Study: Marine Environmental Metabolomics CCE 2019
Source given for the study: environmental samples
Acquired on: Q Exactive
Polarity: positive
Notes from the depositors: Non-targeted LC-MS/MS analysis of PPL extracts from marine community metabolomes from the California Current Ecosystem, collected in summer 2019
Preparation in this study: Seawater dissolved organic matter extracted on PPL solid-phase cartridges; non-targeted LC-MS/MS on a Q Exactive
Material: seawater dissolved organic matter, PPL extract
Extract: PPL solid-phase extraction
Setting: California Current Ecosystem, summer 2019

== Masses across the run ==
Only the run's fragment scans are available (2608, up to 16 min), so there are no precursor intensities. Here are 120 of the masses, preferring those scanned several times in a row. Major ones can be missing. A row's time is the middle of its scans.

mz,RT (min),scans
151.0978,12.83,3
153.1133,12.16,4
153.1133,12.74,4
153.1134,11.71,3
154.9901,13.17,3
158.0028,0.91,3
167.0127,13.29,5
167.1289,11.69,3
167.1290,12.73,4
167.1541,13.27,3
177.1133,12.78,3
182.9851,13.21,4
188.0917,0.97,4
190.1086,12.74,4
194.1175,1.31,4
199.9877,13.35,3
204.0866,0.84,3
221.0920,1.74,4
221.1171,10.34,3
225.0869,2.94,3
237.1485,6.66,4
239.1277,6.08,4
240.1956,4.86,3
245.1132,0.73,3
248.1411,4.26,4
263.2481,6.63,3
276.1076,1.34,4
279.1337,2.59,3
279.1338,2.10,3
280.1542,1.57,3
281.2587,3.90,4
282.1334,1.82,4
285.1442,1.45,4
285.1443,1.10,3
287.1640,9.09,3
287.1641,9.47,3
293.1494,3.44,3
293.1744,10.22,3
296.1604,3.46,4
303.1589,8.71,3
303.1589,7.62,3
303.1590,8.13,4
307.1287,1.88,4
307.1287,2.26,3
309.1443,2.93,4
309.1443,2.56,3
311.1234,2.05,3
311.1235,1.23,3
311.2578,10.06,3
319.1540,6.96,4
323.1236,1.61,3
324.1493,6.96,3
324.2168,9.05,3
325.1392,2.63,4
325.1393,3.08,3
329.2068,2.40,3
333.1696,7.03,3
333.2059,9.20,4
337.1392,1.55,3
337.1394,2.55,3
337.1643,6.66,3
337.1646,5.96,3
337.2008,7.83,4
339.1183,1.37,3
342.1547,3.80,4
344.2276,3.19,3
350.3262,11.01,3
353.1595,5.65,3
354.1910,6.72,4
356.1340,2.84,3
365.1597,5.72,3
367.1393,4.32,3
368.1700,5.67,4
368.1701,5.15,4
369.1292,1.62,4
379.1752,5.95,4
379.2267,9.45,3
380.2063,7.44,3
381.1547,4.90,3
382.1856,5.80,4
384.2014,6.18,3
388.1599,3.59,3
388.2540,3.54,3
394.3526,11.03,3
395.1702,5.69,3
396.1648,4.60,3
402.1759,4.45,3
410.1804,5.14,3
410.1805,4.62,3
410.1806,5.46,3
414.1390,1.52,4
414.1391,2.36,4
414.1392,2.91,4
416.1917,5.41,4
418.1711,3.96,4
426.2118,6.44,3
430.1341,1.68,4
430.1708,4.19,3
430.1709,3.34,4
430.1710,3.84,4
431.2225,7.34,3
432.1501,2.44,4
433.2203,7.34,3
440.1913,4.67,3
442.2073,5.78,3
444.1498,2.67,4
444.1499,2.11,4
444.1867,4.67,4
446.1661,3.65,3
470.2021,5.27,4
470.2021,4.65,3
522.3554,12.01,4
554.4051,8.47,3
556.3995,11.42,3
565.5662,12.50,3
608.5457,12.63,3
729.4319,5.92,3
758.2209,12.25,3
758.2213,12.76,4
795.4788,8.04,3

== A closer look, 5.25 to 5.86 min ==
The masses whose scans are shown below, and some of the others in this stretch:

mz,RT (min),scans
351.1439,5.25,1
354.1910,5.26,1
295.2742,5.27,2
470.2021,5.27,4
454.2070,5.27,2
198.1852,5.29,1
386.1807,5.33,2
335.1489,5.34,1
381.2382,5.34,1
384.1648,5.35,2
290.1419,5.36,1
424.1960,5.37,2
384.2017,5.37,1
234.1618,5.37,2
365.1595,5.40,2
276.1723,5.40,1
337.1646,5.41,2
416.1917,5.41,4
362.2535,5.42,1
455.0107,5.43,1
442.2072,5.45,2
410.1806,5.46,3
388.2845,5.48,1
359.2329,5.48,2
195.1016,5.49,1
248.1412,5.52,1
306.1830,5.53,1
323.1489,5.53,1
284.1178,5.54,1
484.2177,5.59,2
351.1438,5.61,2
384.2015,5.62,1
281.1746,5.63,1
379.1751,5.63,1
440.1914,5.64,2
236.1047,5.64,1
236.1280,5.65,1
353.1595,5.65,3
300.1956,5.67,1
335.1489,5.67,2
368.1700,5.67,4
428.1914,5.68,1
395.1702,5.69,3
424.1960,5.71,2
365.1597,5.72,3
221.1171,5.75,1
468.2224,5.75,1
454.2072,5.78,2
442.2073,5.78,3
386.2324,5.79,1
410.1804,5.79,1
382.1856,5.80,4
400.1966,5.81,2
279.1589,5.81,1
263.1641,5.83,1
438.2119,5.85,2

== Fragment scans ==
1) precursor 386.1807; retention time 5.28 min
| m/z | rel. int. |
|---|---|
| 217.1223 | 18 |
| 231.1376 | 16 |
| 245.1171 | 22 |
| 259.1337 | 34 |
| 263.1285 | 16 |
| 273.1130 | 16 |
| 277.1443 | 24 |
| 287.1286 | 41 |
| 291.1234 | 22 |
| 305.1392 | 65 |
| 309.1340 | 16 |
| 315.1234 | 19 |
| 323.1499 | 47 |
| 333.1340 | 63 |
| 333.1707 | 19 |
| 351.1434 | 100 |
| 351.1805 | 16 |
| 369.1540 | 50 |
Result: Ion C18H28NO8+, likely [M+NH4]+ of C18H24O8; structure open. Estimated probability 0.99.
Peaks:
217.1223 = C14H17O2+
231.1376 = C15H19O2+
245.1171 = C15H17O3+
259.1337 = C16H19O3+
263.1285 = C15H19O4+
273.1130 = C16H17O4+
277.1443 = C16H21O4+
287.1286 = C17H19O4+
291.1234 = C16H19O5+
305.1392 = C17H21O5+
309.1340 = C16H21O6+ loss of C2H7NO2
315.1234 = C18H19O5+
323.1499 = C17H23O6+ loss of CH5NO2
333.1340 = C18H21O6+ loss of 2 H2O + NH3

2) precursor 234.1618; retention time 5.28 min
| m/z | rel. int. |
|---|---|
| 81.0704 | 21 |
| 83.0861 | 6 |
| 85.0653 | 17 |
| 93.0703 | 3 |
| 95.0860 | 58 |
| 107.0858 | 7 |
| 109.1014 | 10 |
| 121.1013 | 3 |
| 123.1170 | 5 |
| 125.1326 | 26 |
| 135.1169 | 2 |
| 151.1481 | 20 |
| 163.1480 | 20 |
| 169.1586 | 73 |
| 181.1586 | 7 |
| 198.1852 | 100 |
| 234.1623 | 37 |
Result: Neutral losses: HCl to 198.1852. Fragments with one fitting formula: 151.1481 C11H19+, 125.1326 C9H17+, 109.1014 C8H13+, 107.0858 C8H11+, 95.0860 C7H11+, 85.0653 C5H9O+, 83.0861 C6H11+, 81.0704 C6H9+.

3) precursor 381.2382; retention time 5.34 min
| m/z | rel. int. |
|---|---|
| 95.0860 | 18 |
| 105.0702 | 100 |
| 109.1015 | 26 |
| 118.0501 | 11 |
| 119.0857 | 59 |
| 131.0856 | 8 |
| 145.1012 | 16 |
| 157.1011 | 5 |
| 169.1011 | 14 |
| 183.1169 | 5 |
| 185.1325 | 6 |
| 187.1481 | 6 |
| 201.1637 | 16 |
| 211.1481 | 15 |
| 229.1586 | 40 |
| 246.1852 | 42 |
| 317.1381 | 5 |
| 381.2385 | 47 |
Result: Formula candidates: C20H33N2O5+, score 0.62. If right, neutral C20H32N2O5, [M+H]+. Assuming C20H33N2O5+: peaks explained: 246.1852 C16H24NO+, 229.1586 C16H21O+, 201.1637 C15H21+, 187.1481 C14H19+, 185.1325 C14H17+, 183.1169 C14H15+, 169.1011 C13H13+, 157.1011 C12H13+, 131.0856 C10H11+, 119.0857 C9H11+, 118.0501 C4H8NO3+, 109.1015 C8H13+, 105.0702 C8H9+, 95.0860 C7H11+.

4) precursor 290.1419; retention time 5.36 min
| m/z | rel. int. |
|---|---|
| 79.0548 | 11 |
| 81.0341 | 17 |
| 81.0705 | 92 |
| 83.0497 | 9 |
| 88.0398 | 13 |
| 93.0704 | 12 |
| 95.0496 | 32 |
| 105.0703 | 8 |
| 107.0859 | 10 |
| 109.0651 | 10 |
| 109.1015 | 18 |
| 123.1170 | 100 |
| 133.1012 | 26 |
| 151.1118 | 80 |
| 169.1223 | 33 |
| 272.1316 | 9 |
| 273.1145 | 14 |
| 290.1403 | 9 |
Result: Ion C13H24NO4S+, likely [M+H]+ of C13H23NO4S; structure open. Estimated probability 0.96. Likely class: Carboxylic acids and derivatives.
Peaks:
79.0548 = C6H7+
81.0341 = C5H5O+
81.0705 = C6H9+
83.0497 = C5H7O+
88.0398 = C3H6NO2+
93.0704 = C7H9+
95.0496 = C6H7O+
105.0703 = C8H9+
107.0859 = C8H11+
109.0651 = C7H9O+
109.1015 = C8H13+
123.1170 = C9H15+
151.1118 = C10H15O+
169.1223 = C10H17O2+
272.1316 = C13H22NO3S+ loss of H2O
290.1403 = C13H24NO4S+ (precursor)

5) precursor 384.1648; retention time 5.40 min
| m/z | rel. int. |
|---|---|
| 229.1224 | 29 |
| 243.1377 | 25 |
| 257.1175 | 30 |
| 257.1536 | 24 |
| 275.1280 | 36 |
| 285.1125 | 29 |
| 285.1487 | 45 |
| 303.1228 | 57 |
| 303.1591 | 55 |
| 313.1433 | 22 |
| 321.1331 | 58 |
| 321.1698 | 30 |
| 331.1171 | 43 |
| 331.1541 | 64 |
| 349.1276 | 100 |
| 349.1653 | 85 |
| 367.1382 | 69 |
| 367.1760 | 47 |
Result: Ion C18H26NO8+, likely [M+NH4]+ of C18H22O8; structure open.

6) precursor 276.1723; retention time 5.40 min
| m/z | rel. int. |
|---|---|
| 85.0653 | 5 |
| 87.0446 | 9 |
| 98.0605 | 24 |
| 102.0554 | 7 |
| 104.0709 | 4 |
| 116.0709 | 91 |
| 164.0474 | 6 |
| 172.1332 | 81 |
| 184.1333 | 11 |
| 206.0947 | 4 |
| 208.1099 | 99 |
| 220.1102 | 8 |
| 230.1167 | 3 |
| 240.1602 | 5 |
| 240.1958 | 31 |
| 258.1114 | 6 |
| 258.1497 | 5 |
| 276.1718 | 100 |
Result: Neutral losses: HCl to 240.1958, C5H8 to 208.1099. Fragments with one fitting formula: 172.1332 C9H18NO2+, 116.0709 C5H10NO2+, 102.0554 C4H8NO2+, 98.0605 C5H8NO+, 87.0446 C4H7O2+.

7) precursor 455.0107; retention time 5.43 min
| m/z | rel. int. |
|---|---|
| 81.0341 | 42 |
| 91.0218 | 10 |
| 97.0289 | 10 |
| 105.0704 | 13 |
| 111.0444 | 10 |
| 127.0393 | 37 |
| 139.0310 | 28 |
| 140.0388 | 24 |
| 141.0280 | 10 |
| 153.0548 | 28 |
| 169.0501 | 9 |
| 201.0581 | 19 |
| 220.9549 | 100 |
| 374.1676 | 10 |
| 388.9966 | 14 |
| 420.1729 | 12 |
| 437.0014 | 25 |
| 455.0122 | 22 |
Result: Neutral losses: H2O to 437.0014. Fragments with one fitting formula: 169.0501 C8H9O4+, 153.0548 C8H9O3+, 127.0393 C6H7O3+, 111.0444 C6H7O2+, 105.0704 C8H9+, 97.0289 C5H5O2+, 81.0341 C5H5O+.

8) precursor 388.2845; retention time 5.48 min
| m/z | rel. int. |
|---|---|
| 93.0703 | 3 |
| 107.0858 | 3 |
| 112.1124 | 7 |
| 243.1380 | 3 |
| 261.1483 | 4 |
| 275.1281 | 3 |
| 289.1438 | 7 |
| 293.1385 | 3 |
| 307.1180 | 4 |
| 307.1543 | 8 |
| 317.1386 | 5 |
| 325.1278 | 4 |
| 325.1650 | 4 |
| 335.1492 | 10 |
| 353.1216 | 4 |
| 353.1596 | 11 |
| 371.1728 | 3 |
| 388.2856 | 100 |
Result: Ion formula probably C24H38NO3+. This spectrum alone may not be enough to confirm it.

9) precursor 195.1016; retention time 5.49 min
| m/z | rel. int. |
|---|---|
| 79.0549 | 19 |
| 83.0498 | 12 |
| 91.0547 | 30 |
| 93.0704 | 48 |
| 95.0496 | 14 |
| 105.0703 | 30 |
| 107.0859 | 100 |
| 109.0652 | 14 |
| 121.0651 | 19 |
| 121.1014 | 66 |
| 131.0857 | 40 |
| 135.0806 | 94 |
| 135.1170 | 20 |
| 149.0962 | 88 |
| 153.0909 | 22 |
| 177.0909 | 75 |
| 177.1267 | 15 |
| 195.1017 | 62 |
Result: Neutral losses: H2O to 177.0909, CH2O2 to 149.0962, C2H4O2 to 135.0806, CH2O2 + H2O to 131.0857. Fragments with one fitting formula: 149.0962 C10H13O+, 135.1170 C10H15+, 135.0806 C9H11O+, 131.0857 C10H11+, 121.0651 C8H9O+, 109.0652 C7H9O+, 107.0859 C8H11+, 105.0703 C8H9+, 95.0496 C6H7O+, 93.0704 C7H9+, 91.0547 C7H7+, 83.0498 C5H7O+, 79.0549 C6H7+.

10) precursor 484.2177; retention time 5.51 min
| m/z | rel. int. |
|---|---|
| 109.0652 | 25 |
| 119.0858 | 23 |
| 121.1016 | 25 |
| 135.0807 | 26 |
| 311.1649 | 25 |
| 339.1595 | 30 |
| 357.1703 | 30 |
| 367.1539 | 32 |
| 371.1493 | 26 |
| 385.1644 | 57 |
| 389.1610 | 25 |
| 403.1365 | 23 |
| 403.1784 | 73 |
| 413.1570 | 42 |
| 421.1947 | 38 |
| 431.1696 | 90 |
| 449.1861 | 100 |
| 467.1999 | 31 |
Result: Ion formula C23H34NO10+; adduct and structure open. Estimated probability 0.95.
Peaks:
109.0652 = C7H9O+
119.0858 = C9H11+
135.0807 = C9H11O+
311.1649 = C20H23O3+
339.1595 = C21H23O4+
357.1703 = C21H25O5+
367.1539 = C22H23O5+
371.1493 = C21H23O6+
385.1644 = C22H25O6+
389.1610 = C21H25O7+
421.1947 = C18H31NO10+•

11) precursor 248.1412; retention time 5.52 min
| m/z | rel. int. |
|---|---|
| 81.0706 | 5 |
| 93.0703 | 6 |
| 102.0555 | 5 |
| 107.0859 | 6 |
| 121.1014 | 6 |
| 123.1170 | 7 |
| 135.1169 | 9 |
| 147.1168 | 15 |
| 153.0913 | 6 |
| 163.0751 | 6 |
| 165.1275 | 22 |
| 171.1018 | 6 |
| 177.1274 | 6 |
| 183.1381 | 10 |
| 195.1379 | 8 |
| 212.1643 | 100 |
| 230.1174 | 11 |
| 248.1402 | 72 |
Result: Neutral losses: HCl to 212.1643. Fragments with one fitting formula: 165.1275 C11H17O+, 147.1168 C11H15+, 135.1169 C10H15+, 123.1170 C9H15+, 107.0859 C8H11+, 102.0555 C4H8NO2+, 93.0703 C7H9+, 81.0706 C6H9+.

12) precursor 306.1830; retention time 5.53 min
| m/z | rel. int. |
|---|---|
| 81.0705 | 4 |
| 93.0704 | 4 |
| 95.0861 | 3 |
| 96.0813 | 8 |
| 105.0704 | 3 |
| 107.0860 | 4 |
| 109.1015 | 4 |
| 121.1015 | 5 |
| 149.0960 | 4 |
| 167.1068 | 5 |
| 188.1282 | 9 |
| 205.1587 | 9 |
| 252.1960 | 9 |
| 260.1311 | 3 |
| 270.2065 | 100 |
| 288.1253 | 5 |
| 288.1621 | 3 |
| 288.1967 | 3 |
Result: Neutral losses: HCl to 270.2065. Fragments with one fitting formula: 96.0813 C6H10N+.

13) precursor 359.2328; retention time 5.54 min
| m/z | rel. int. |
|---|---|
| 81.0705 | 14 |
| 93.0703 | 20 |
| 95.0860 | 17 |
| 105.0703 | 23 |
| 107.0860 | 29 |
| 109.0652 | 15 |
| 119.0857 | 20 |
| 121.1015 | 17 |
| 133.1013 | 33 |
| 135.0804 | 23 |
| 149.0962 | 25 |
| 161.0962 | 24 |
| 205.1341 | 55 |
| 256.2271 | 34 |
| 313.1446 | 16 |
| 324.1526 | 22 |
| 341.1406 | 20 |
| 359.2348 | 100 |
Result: Ion C21H31N2O3+, likely [M+H]+ of C21H30N2O3; structure open. This scan alone may not settle the call. Estimated probability 0.77.
Peaks:
81.0705 = C6H9+
93.0703 = C7H9+
95.0860 = C7H11+
105.0703 = C8H9+
107.0860 = C8H11+
109.0652 = C7H9O+
119.0857 = C9H11+
135.0804 = C9H11O+
149.0962 = C10H13O+
161.0962 = C11H13O+
205.1341 = C12H17N2O+
359.2348 = C21H31N2O3+ (precursor)

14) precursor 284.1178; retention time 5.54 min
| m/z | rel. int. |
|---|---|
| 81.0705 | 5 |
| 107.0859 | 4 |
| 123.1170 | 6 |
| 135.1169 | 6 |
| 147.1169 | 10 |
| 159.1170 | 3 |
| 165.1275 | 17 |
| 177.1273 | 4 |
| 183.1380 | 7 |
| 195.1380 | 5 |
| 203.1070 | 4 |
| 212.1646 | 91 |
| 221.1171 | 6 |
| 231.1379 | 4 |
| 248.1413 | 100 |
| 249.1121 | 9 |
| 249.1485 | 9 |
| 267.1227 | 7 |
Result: Neutral losses: HCl to 248.1413. Fragments with one fitting formula: 165.1275 C11H17O+, 147.1169 C11H15+, 135.1169 C10H15+, 123.1170 C9H15+.

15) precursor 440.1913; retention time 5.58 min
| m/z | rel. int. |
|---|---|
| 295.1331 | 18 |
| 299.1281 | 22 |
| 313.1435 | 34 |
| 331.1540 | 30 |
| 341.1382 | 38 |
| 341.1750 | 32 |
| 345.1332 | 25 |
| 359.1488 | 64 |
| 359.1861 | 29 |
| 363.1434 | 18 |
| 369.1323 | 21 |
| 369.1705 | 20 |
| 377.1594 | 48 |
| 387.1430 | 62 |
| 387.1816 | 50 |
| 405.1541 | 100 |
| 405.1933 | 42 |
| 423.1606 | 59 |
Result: Ion C21H30NO9+, likely [M+NH4]+ of C21H26O9; structure open. Estimated probability 0.97.
Peaks:
295.1331 = C19H19O3+
299.1281 = C18H19O4+
313.1435 = C19H21O4+
331.1540 = C19H23O5+
345.1332 = C19H21O6+
359.1488 = C20H23O6+
377.1594 = C20H25O7+ loss of CH5NO2

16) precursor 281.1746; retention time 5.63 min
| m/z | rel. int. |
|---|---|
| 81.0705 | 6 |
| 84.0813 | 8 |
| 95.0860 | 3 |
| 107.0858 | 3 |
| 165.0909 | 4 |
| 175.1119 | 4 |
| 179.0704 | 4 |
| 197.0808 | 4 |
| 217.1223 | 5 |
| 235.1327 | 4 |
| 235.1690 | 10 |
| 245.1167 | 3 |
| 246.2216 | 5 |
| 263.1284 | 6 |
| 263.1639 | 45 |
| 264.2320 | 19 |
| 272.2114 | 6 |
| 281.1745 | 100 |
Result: Neutral losses: H2O to 263.1639, CH2O2 to 235.1690. Fragments with one fitting formula: 107.0858 C8H11+, 95.0860 C7H11+, 84.0813 C5H10N+, 81.0705 C6H9+.

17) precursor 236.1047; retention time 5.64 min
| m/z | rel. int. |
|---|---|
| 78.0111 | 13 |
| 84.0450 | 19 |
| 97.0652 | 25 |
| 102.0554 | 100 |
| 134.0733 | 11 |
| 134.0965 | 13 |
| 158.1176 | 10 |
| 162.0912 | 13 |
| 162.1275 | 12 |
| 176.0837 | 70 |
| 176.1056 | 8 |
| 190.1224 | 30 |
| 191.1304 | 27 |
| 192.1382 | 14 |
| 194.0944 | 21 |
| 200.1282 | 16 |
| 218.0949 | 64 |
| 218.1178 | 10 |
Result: Neutral losses: H2O to 218.0949, HCl to 200.1282, C2H2O to 194.0944, C2H4O2 to 176.0837. Fragments with one fitting formula: 158.1176 C8H16NO2+, 134.0965 C9H12N+, 102.0554 C4H8NO2+, 97.0652 C6H9O+, 84.0450 C4H6NO+. Formula candidates: C10H19ClNO3+, score 0.13.

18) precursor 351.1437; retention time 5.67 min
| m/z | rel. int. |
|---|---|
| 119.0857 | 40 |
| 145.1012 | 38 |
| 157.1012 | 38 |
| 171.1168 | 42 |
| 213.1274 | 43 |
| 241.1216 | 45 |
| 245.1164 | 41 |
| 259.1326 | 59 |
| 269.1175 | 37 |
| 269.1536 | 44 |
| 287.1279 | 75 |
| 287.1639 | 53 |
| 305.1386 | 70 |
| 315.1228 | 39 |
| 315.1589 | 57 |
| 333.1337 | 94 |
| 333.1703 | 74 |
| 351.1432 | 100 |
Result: Ion C18H23O7+, likely [M+H]+ of C18H22O7; structure open. Estimated probability 0.86.
Peaks:
119.0857 = C9H11+
157.1012 = C12H13+
171.1168 = C13H15+
213.1274 = C15H17O+
259.1326 = C16H19O3+ loss of C2H4O4
269.1175 = C17H17O3+
287.1279 = C17H19O4+ loss of CH2O2 + H2O
305.1386 = C17H21O5+ loss of CH2O2
315.1228 = C18H19O5+ loss of 2 H2O
333.1337 = C18H21O6+ loss of H2O
351.1432 = C18H23O7+ (precursor)

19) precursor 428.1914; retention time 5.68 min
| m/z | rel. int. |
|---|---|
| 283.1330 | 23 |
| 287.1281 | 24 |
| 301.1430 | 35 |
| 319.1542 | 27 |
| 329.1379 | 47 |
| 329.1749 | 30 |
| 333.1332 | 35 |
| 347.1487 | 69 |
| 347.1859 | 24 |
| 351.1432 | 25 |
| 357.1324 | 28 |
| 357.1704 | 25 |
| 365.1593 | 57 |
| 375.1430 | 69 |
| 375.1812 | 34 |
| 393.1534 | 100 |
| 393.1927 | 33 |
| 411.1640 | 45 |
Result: Ion C20H30NO9+, likely [M+NH4]+ of C20H26O9; structure open.

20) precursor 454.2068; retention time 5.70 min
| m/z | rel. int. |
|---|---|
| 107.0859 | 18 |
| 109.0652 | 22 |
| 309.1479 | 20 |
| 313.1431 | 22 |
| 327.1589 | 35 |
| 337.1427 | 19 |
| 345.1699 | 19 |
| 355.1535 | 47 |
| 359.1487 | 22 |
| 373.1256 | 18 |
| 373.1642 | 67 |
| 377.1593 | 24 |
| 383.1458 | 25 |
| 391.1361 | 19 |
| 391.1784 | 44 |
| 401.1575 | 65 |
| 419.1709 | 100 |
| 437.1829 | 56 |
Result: Ion C22H32NO9+, likely [M+NH4]+ of C22H28O9; structure open.

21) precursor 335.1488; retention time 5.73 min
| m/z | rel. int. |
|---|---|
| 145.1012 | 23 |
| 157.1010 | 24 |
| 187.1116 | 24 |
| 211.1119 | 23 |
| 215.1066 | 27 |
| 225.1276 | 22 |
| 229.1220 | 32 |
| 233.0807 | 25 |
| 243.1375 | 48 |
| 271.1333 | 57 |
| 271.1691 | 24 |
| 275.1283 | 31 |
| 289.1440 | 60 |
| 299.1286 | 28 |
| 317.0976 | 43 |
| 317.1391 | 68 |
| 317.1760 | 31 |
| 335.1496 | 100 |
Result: Ion C18H23O6+, likely [M+H]+ of C18H22O6; structure open. Estimated probability 0.73.
Peaks:
157.1010 = C12H13+
187.1116 = C13H15O+
211.1119 = C15H15O+
215.1066 = C14H15O2+
225.1276 = C16H17O+
229.1220 = C15H17O2+
233.0807 = C13H13O4+
271.1333 = C17H19O3+ loss of CH2O2 + H2O
275.1283 = C16H19O4+ loss of C2H4O2
289.1440 = C17H21O4+ loss of CH2O2
299.1286 = C18H19O4+ loss of 2 H2O
317.1391 = C18H21O5+ loss of H2O
335.1496 = C18H23O6+ (precursor)

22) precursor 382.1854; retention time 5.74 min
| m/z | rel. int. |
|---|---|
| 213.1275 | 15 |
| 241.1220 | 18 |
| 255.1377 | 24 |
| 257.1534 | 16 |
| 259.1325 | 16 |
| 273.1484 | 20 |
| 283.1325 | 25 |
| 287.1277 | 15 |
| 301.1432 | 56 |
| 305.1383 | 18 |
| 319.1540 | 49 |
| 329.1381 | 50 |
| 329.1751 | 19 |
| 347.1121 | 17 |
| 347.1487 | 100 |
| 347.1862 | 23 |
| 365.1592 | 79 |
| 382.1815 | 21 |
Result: Ion C19H28NO7+, likely [M+NH4]+ of C19H24O7; structure open.

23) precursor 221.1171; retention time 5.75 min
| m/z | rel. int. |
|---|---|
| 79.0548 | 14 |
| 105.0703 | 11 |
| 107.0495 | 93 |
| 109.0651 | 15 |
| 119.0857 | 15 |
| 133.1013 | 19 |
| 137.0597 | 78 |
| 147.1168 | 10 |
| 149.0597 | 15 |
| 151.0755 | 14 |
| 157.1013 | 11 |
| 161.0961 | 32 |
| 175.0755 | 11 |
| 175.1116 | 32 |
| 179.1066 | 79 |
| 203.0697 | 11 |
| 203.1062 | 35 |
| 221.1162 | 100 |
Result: Neutral losses: H2O to 203.1062, C2H2O to 179.1066, CH2O2 to 175.1116, C2H4O2 to 161.0961. Fragments with one fitting formula: 161.0961 C11H13O+, 157.1013 C12H13+, 147.1168 C11H15+, 119.0857 C9H11+, 109.0651 C7H9O+, 107.0495 C7H7O+, 105.0703 C8H9+, 79.0548 C6H7+.

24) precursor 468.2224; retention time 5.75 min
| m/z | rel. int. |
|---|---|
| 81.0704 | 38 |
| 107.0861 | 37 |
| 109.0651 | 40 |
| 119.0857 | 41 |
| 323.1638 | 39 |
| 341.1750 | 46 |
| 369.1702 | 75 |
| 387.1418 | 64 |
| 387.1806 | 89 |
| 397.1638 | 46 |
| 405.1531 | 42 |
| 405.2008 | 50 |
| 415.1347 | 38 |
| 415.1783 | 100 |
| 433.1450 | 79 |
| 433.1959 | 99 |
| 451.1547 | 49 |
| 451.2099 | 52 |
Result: Ion formula C23H34NO9+; adduct and structure open. Estimated probability 0.99.
Peaks:
81.0704 = C6H9+
107.0861 = C8H11+
109.0651 = C7H9O+
119.0857 = C9H11+
341.1750 = C21H25O4+
369.1702 = C22H25O5+
387.1806 = C22H27O6+
405.2008 = C18H31NO9+•

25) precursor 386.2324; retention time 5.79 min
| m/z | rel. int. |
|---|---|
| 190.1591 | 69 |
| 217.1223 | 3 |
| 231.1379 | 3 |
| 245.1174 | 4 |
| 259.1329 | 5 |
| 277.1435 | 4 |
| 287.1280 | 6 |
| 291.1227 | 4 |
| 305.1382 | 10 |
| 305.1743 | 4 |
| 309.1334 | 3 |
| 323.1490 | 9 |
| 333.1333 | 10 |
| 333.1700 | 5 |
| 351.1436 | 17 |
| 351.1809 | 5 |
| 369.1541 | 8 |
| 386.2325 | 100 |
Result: Formula candidates: C23H32NO4+, score 0.48.

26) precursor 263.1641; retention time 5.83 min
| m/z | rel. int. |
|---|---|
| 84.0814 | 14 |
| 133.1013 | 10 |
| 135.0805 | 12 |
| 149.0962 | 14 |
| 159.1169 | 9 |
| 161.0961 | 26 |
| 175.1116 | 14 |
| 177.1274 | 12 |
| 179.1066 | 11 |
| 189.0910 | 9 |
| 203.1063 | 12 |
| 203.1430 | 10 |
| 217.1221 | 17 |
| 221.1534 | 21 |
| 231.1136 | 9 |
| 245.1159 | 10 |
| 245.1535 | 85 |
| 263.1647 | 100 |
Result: Neutral losses: H2O to 245.1535, C2H2O to 221.1534, C2H6O to 217.1221, C2H4O2 to 203.1430. Fragments with one fitting formula: 161.0961 C11H13O+, 159.1169 C12H15+, 149.0962 C10H13O+, 135.0805 C9H11O+, 84.0814 C5H10N+.

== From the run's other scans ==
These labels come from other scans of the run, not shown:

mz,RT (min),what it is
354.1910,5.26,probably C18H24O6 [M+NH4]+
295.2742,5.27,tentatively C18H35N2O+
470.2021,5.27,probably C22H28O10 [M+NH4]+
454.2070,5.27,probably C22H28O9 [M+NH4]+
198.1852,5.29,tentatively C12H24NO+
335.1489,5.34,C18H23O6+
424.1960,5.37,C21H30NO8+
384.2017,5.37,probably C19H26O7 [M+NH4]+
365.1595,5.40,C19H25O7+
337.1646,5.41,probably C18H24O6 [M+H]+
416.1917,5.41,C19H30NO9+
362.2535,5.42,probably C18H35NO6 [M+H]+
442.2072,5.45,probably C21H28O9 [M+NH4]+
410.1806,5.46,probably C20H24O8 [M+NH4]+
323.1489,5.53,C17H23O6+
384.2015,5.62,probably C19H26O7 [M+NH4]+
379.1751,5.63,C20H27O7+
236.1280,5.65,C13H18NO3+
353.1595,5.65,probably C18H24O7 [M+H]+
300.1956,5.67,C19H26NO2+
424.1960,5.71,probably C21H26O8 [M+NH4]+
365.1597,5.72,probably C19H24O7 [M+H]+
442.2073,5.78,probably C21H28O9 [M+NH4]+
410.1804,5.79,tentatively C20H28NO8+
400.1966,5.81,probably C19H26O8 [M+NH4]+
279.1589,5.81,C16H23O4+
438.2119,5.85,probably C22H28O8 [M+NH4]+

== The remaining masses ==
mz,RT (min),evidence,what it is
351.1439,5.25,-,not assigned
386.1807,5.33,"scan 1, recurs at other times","probably C18H24O8 [M+NH4]+ (perhaps background, or a peak's tail)"
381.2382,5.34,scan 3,not assigned
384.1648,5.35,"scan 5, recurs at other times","probably C18H22O8 [M+NH4]+ (perhaps background, or a peak's tail)"
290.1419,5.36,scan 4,probably C13H23NO4S [M+H]+
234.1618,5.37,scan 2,not assigned
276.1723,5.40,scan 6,not assigned
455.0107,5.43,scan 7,not assigned
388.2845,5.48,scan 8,tentatively C24H38NO3+
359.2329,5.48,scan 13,probably C21H30N2O3 [M+H]+
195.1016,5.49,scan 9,not assigned
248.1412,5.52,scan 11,not assigned
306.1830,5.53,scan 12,not assigned
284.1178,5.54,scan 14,not assigned
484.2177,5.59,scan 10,C23H34NO10+
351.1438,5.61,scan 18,probably C18H22O7 [M+H]+
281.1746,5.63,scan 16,not assigned
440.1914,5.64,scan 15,probably C21H26O9 [M+NH4]+
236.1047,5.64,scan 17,not assigned
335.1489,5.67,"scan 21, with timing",probably [M+H-H2O]+ of the molecule that gives 353.1595 (C18H24O7)
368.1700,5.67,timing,probably [M+NH4]+ of the molecule that gives 351.1438 (C18H22O7)
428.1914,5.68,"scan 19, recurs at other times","probably C20H26O9 [M+NH4]+ (perhaps background, or a peak's tail)"
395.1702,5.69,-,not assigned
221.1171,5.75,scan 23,not assigned
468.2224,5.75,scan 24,C23H34NO9+
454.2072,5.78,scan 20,probably C22H28O9 [M+NH4]+
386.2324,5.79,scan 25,not assigned
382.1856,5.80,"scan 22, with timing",probably [M+NH4]+ of the molecule that gives 365.1597 (C19H24O7)
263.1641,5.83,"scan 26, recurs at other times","not assigned (perhaps background, or a peak's tail)"

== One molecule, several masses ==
- At 5.61 min, 2 masses probably come from one molecule, C18H22O7: 351.1438 [M+H]+ and 368.1700 [M+NH4]+.
- At 5.65 min, 2 masses probably come from one molecule, C18H24O7: 353.1595 [M+H]+ and 335.1489 [M+H-H2O]+.
- At 5.72 min, 2 masses probably come from one molecule, C19H24O7: 365.1597 [M+H]+ and 382.1856 [M+NH4]+.